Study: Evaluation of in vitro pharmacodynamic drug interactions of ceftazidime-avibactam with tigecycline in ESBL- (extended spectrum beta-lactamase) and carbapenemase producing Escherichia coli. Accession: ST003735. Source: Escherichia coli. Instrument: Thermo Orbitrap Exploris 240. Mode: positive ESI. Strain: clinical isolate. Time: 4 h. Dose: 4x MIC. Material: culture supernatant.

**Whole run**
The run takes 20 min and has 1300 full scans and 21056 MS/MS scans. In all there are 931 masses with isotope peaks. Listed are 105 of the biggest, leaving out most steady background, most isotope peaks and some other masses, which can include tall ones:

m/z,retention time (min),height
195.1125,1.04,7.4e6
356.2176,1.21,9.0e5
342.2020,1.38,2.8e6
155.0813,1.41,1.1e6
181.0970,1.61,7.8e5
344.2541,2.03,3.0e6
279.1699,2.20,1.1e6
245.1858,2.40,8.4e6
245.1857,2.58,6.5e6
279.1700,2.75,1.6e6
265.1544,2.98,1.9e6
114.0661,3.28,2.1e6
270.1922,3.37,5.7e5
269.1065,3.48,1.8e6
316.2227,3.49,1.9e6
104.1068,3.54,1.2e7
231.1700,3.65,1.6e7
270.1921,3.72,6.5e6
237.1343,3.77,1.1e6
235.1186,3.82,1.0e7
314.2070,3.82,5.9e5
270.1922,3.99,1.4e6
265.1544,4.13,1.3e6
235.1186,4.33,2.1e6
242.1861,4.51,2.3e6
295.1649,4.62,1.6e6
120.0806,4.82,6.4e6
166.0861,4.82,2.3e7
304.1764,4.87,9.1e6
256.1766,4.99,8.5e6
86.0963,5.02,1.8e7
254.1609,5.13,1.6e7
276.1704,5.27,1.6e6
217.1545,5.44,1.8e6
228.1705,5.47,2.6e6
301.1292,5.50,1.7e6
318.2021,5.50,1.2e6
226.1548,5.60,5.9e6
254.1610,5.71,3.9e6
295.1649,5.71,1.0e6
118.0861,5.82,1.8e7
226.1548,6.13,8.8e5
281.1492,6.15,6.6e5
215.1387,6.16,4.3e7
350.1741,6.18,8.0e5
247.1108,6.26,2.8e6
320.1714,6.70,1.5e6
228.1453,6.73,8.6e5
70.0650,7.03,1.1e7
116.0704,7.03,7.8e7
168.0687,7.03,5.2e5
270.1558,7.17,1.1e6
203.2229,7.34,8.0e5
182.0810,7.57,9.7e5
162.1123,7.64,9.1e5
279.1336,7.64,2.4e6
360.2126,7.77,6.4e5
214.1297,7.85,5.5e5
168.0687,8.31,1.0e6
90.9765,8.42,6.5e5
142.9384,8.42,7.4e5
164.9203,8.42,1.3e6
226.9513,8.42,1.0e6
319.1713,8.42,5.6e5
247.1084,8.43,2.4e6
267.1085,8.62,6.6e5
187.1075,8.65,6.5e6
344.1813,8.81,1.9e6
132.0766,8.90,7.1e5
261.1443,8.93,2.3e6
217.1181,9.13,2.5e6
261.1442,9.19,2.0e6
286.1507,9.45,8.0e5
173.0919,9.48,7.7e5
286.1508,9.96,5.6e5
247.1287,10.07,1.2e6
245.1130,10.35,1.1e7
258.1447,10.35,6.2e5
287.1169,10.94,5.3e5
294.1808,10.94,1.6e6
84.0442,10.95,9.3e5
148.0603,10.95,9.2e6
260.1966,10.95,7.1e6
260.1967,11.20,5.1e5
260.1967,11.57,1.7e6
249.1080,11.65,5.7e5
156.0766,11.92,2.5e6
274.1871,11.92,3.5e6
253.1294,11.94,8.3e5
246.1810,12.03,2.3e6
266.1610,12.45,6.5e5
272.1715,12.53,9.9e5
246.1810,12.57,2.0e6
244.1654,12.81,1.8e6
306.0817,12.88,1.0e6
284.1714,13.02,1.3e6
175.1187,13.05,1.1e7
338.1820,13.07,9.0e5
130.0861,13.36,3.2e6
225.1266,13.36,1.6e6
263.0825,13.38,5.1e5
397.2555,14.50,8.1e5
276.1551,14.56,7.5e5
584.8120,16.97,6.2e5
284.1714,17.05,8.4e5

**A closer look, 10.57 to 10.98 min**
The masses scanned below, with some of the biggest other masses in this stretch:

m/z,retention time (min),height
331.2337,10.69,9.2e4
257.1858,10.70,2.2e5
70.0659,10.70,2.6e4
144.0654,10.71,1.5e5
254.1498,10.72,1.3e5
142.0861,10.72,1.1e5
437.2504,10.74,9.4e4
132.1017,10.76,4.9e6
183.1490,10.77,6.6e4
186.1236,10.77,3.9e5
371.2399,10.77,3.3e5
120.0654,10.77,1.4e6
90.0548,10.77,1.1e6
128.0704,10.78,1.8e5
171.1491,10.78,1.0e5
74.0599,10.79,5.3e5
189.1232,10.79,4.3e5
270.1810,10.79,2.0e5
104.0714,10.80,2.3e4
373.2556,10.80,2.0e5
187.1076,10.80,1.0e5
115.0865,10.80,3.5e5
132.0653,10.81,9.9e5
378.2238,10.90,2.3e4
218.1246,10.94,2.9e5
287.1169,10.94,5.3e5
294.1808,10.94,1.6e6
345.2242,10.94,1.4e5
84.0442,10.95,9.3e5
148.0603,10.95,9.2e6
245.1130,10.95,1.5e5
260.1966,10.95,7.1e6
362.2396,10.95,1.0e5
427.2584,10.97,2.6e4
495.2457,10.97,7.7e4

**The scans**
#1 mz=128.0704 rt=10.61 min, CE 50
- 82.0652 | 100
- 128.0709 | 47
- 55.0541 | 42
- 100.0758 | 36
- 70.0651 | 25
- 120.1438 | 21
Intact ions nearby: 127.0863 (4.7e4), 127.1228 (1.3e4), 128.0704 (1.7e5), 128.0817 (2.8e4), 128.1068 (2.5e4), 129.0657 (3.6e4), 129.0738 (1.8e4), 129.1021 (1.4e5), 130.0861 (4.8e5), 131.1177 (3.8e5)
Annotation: Losses from the precursor: CO to 100.0758, CH2O2 to 82.0652. Fragment formulas: 100.0758 C5H10NO+, 82.0652 C5H8N+, 70.0651 C4H8N+, 55.0541 C4H7+. C6H10NO2+; most likely C6H9NO2 as [M+H]+. No structure assigned. (p = 0.81)

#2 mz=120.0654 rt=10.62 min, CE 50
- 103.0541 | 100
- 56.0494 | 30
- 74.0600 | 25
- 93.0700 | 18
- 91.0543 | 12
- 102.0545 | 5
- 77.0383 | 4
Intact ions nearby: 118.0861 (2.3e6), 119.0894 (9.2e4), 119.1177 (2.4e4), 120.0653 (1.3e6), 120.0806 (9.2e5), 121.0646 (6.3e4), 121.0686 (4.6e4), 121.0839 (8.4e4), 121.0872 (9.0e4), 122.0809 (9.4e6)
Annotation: Losses from the precursor: CH2O2 to 74.0600, CH2O2 + H2O to 56.0494. Fragment formulas: 74.0600 C3H8NO+, 56.0494 C3H6N+. The ion is C4H10NO3+.

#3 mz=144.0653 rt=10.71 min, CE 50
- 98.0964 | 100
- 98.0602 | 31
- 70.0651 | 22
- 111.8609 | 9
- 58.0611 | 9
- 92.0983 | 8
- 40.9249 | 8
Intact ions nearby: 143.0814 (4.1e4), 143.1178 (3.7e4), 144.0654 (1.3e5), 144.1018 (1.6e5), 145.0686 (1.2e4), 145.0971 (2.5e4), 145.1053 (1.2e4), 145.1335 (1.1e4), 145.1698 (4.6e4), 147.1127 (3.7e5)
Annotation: Losses from the precursor: CH2O2 to 98.0602. The ion is C6H10NO3+. This scan alone may not settle the call. Some main peaks are unassigned, so the spectrum may be mixed. The spectrum may be mixed.

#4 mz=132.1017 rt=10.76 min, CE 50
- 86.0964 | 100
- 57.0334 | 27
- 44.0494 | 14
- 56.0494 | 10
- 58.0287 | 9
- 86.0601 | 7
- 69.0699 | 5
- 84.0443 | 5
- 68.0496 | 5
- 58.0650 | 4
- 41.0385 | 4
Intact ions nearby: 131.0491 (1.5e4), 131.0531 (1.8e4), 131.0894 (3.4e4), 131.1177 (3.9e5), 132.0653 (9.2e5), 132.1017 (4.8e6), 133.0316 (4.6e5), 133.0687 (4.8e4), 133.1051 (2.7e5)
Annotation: Losses from the precursor: CH2O2 to 86.0964. Peaks explained: 86.0964 C5H12N+, 86.0601 C4H8NO+, 58.0287 C2H4NO+, 57.0334 C3H5O+, 56.0494 C3H6N+, 44.0494 C2H6N+. [M+H]+ of C6H13NO2; probably Leucine, CC(C)CC(N)C(=O)O or a near isomer. (p = 0.83) Likely class: Carboxylic acids and derivatives.

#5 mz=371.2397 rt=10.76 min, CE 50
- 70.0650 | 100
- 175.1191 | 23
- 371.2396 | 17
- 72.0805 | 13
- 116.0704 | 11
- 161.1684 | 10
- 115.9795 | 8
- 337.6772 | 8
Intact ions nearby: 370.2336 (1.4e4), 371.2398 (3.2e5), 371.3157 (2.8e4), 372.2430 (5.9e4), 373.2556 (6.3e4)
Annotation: Assigned ions: 175.1191 C6H15N4O2+, 72.0805 C4H10N+, 70.0650 C4H8N+. [M+H]+ of C16H30N6O4; a weak lead is prolylvalylarginine, CC(C)C(NC(=O)C1CCCN1)C(=O)NC(CCCN=C(N)N)C(=O)O or something close to it. (p = 0.62) Likely class: Polypeptides.

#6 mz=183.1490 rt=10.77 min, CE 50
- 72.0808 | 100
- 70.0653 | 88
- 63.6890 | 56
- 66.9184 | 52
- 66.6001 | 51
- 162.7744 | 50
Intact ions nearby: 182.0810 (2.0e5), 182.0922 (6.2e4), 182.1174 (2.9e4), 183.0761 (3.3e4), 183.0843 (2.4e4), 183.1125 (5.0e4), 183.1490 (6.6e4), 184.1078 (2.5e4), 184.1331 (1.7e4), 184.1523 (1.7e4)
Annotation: Peaks explained: 72.0808 C4H10N+, 70.0653 C4H8N+. C10H19N2O+; most likely C10H18N2O as [M+H]+. No structure assigned. Some main peaks are unassigned, so the spectrum may be mixed. The spectrum may be mixed.

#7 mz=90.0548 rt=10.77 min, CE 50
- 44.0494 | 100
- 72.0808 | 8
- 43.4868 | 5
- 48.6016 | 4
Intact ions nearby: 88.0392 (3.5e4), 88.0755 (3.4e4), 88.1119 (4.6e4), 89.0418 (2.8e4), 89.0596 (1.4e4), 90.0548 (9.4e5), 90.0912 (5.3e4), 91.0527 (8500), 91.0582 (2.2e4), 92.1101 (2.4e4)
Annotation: Losses from the precursor: CH2O2 to 44.0494. Tentatively Alanine, CC(N)C(=O)O (C3H7NO2, [M+H]+). (p = 0.51). Likely class: Carboxylic acids and derivatives.
Ranked candidates for C3H7NO2 [M+H]+: 51% Alanine, CC(N)C(=O)O; 13% Sarcosine, CNCC(=O)O; 36% not listed

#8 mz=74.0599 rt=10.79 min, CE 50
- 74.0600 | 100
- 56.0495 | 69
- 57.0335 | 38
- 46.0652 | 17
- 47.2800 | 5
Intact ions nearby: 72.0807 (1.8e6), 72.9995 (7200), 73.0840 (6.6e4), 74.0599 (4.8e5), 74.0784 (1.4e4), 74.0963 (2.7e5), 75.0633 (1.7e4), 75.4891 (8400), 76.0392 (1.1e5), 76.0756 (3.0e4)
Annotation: Losses from the precursor: NH3 to 57.0335, H2O to 56.0495, CO to 46.0652. Assigned product ions: 57.0335 C3H5O+, 56.0495 C3H6N+, 46.0652 C2H8N+. C3H8NO+; most likely C3H7NO as [M+H]+. No structure assigned. (p = 0.89).
Ranked candidates for C3H7NO [M+H]+: 39% Aminoacetone, CC(=O)CN; 9% Propanamide, CCC(N)=O; 3% 2-aminoprop-2-en-1-ol, C=C(N)CO; 49% not listed

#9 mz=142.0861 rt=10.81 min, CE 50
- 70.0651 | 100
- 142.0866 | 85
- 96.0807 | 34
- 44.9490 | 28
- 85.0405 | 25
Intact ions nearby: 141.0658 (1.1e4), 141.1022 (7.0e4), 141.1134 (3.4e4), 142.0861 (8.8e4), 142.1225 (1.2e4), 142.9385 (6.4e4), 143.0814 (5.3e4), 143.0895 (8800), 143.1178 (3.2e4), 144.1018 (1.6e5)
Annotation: Losses from the precursor: CH2O2 to 96.0807. Assigned product ions: 96.0807 C6H10N+, 70.0651 C4H8N+. C7H12NO2+; most likely C7H11NO2 as [M+H]+. No structure assigned. (p = 0.79).
Ranked candidates for C7H11NO2 [M+H]+: 6% Arecaidine, CN1CCC=C(C(=O)O)C1; 4% CC1OC(=O)C2CCCN12; 90% not listed

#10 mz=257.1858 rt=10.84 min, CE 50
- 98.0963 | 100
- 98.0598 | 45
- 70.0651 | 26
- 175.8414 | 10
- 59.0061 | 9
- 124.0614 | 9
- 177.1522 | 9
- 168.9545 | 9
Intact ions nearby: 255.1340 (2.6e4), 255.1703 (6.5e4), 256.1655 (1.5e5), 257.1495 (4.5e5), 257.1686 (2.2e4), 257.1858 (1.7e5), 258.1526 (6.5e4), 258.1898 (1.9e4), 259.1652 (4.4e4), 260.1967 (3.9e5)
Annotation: Assigned ions: 98.0963 C6H12N+, 98.0598 C5H8NO+, 70.0651 C4H8N+. Ion formula probably C13H25N2O3+. (p = 0.83) The spectrum may be mixed.

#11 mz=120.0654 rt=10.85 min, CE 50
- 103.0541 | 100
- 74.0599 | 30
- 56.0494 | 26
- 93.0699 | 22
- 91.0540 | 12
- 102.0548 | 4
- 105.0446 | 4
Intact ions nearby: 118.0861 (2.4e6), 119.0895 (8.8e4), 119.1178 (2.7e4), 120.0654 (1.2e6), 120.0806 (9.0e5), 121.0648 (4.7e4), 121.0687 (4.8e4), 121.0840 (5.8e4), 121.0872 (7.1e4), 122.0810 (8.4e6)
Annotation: Losses from the precursor: CH2O2 to 74.0599, CH2O2 + H2O to 56.0494. Fragments: 102.0548 C4H8NO2+, 74.0599 C3H8NO+, 56.0494 C3H6N+. The ion is C4H10NO3+.

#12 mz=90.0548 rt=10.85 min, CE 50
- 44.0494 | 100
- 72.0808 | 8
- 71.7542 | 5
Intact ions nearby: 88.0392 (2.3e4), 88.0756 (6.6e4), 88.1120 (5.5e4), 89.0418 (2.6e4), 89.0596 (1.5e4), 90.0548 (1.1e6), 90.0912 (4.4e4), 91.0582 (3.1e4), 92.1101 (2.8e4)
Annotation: Losses from the precursor: CH2O2 to 44.0494. Tentatively Alanine, CC(N)C(=O)O (C3H7NO2, [M+H]+). (p = 0.51). Likely class: Carboxylic acids and derivatives.
Ranked candidates for C3H7NO2 [M+H]+: 51% Alanine, CC(N)C(=O)O; 13% Sarcosine, CNCC(=O)O; 36% not listed

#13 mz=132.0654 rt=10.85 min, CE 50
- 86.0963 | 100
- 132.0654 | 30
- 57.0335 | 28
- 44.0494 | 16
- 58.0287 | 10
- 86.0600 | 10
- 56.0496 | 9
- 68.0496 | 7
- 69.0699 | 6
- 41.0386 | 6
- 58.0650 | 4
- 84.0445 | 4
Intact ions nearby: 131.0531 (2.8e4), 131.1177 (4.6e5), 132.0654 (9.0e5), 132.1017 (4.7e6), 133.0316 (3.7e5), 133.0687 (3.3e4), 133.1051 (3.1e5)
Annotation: Fragments: 86.0600 C4H8NO+, 68.0496 C4H6N+, 58.0287 C2H4NO+, 57.0335 C3H5O+, 56.0496 C3H6N+, 44.0494 C2H6N+. The ion is C5H10NO3+. Some main peaks are unassigned, so the spectrum may be mixed. The spectrum may be mixed.

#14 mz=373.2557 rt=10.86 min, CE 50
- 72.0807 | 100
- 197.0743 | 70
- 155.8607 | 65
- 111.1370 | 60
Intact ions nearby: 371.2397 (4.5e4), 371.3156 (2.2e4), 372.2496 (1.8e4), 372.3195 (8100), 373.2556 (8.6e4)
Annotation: Ion formula probably C16H33N6O4+. This scan alone may not settle the call. Some main peaks are unassigned, so the spectrum may be mixed.

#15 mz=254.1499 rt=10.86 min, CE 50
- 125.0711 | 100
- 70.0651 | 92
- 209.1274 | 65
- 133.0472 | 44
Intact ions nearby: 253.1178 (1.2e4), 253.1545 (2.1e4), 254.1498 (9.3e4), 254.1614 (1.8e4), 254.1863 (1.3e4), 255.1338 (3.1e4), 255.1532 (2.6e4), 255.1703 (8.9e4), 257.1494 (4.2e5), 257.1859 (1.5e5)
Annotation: The ion is C12H20N3O3+. (p = 0.90) Likely class: Carboxylic acids and derivatives. This scan alone may not settle the call.

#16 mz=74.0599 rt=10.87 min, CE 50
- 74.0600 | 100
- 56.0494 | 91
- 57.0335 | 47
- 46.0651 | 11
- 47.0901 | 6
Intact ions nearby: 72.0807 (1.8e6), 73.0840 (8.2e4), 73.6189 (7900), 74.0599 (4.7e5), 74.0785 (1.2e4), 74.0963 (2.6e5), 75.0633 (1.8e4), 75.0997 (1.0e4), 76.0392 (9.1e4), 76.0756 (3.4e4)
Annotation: Losses from the precursor: NH3 to 57.0335, H2O to 56.0494, CO to 46.0651. Assigned ions: 57.0335 C3H5O+, 56.0494 C3H6N+, 46.0651 C2H8N+. C3H8NO+; most likely C3H7NO as [M+H]+. No structure assigned. (p = 0.89).
Ranked candidates for C3H7NO [M+H]+: 39% Aminoacetone, CC(=O)CN; 9% Propanamide, CCC(N)=O; 3% 2-aminoprop-2-en-1-ol, C=C(N)CO; 49% not listed

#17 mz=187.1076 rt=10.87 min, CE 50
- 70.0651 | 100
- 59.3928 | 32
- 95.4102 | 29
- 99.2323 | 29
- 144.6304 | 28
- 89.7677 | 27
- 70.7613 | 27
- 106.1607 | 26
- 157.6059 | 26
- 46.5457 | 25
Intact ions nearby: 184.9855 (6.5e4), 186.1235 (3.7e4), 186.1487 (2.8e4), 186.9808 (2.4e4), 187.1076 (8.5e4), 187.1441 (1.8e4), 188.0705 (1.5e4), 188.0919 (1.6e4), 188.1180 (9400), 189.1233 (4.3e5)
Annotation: The ion is C8H15N2O3+. This scan alone may not settle the call. Some main peaks are unassigned, so the spectrum may be mixed.

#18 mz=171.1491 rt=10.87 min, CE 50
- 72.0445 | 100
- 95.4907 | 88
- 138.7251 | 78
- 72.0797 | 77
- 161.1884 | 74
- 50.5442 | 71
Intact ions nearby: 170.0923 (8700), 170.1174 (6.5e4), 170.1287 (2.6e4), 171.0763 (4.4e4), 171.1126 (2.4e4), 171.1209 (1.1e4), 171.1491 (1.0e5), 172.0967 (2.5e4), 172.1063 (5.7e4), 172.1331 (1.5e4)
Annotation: C9H19N2O+; most likely C9H18N2O as [M+H]+. No structure assigned. Some main peaks are unassigned, so the spectrum may be mixed.

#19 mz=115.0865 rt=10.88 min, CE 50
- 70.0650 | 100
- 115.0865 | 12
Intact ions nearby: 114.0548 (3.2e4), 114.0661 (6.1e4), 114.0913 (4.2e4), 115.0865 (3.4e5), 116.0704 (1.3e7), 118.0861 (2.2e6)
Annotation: Losses from the precursor: CH3NO to 70.0650. The ion is C5H11N2O+. (p = 0.98) Likely class: Carboxylic acids and derivatives. This scan alone may not settle the call.

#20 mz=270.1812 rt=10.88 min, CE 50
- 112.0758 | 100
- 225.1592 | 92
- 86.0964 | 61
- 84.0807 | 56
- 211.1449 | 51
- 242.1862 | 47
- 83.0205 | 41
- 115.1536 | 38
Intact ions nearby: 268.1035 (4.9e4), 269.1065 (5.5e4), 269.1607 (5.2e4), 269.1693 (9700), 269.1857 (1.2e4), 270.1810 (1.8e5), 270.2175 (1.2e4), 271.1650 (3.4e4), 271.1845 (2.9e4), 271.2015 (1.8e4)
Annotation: Losses from the precursor: CO to 242.1862, CH3NO to 225.1592. Fragment formulas: 225.1592 C12H21N2O2+, 112.0758 C6H10NO+. Ion formula probably C13H24N3O3+. (p = 0.58)

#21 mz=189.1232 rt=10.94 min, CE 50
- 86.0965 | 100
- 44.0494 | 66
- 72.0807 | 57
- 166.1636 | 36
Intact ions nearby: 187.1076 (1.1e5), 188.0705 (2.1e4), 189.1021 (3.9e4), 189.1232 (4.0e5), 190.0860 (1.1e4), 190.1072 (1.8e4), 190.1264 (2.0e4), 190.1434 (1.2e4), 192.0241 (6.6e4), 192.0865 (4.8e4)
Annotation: Assigned product ions: 86.0965 C5H12N+, 44.0494 C2H6N+. The ion is C8H17N2O3+. (p = 0.99) Likely class: Carboxylic acids and derivatives. May be an in-source fragment.

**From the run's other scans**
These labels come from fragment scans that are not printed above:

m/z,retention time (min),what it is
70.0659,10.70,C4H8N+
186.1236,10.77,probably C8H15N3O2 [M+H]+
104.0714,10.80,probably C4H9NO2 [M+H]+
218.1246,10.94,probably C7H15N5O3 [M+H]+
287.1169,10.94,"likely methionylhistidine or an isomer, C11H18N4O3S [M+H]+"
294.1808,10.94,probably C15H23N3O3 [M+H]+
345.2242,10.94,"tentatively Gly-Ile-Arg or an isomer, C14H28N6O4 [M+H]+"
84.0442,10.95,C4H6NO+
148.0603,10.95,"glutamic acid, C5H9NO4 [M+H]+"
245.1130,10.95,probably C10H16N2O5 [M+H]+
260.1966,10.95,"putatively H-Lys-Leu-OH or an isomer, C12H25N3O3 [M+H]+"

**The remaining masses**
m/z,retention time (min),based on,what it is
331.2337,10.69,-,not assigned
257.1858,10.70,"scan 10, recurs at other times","tentatively C13H25N2O3+ (the spectrum may be mixed) (perhaps background, or a peak's tail)"
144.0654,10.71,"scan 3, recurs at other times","probably C6H10NO3+ (the spectrum may be mixed) (perhaps background, or a peak's tail)"
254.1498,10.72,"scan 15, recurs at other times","probably C12H20N3O3+ (perhaps background, or a peak's tail)"
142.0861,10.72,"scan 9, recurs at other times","probably C7H11NO2 [M+H]+ (perhaps background, or a peak's tail)"
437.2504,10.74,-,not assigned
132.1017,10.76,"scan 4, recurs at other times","likely Leucine or an isomer, C6H13NO2 [M+H]+ (perhaps background, or a peak's tail)"
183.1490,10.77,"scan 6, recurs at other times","probably C10H18N2O [M+H]+ (the spectrum may be mixed) (perhaps background, or a peak's tail)"
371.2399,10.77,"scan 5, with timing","tentatively prolylvalylarginine or an isomer, C16H30N6O4 [M+H]+, though it may just be [2M+H]+ of the molecule that gives 186.1236 (C8H15N3O2)"
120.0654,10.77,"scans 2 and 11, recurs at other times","probably C4H10NO3+ (perhaps background, or a peak's tail)"
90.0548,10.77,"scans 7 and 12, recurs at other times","tentatively Alanine, C3H7NO2 [M+H]+ (perhaps background, or a peak's tail)"
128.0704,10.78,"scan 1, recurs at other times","probably C6H9NO2 [M+H]+ (perhaps background, or a peak's tail)"
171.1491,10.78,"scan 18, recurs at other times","probably C9H18N2O [M+H]+ (the spectrum may be mixed) (perhaps background, or a peak's tail)"
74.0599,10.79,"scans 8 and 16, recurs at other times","probably C3H7NO [M+H]+ (perhaps background, or a peak's tail)"
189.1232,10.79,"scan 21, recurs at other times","C8H17N2O3+ (perhaps background, or a peak's tail)"
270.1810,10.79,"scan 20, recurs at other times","tentatively C13H24N3O3+ (perhaps background, or a peak's tail)"
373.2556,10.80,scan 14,tentatively C16H33N6O4+ (the spectrum may be mixed)
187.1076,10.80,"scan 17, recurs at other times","probably C8H15N2O3+ (the spectrum may be mixed) (perhaps background, or a peak's tail)"
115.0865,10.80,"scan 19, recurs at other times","probably C5H11N2O+ (perhaps background, or a peak's tail)"
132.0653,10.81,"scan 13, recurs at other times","probably C5H10NO3+ (the spectrum may be mixed) (perhaps background, or a peak's tail)"
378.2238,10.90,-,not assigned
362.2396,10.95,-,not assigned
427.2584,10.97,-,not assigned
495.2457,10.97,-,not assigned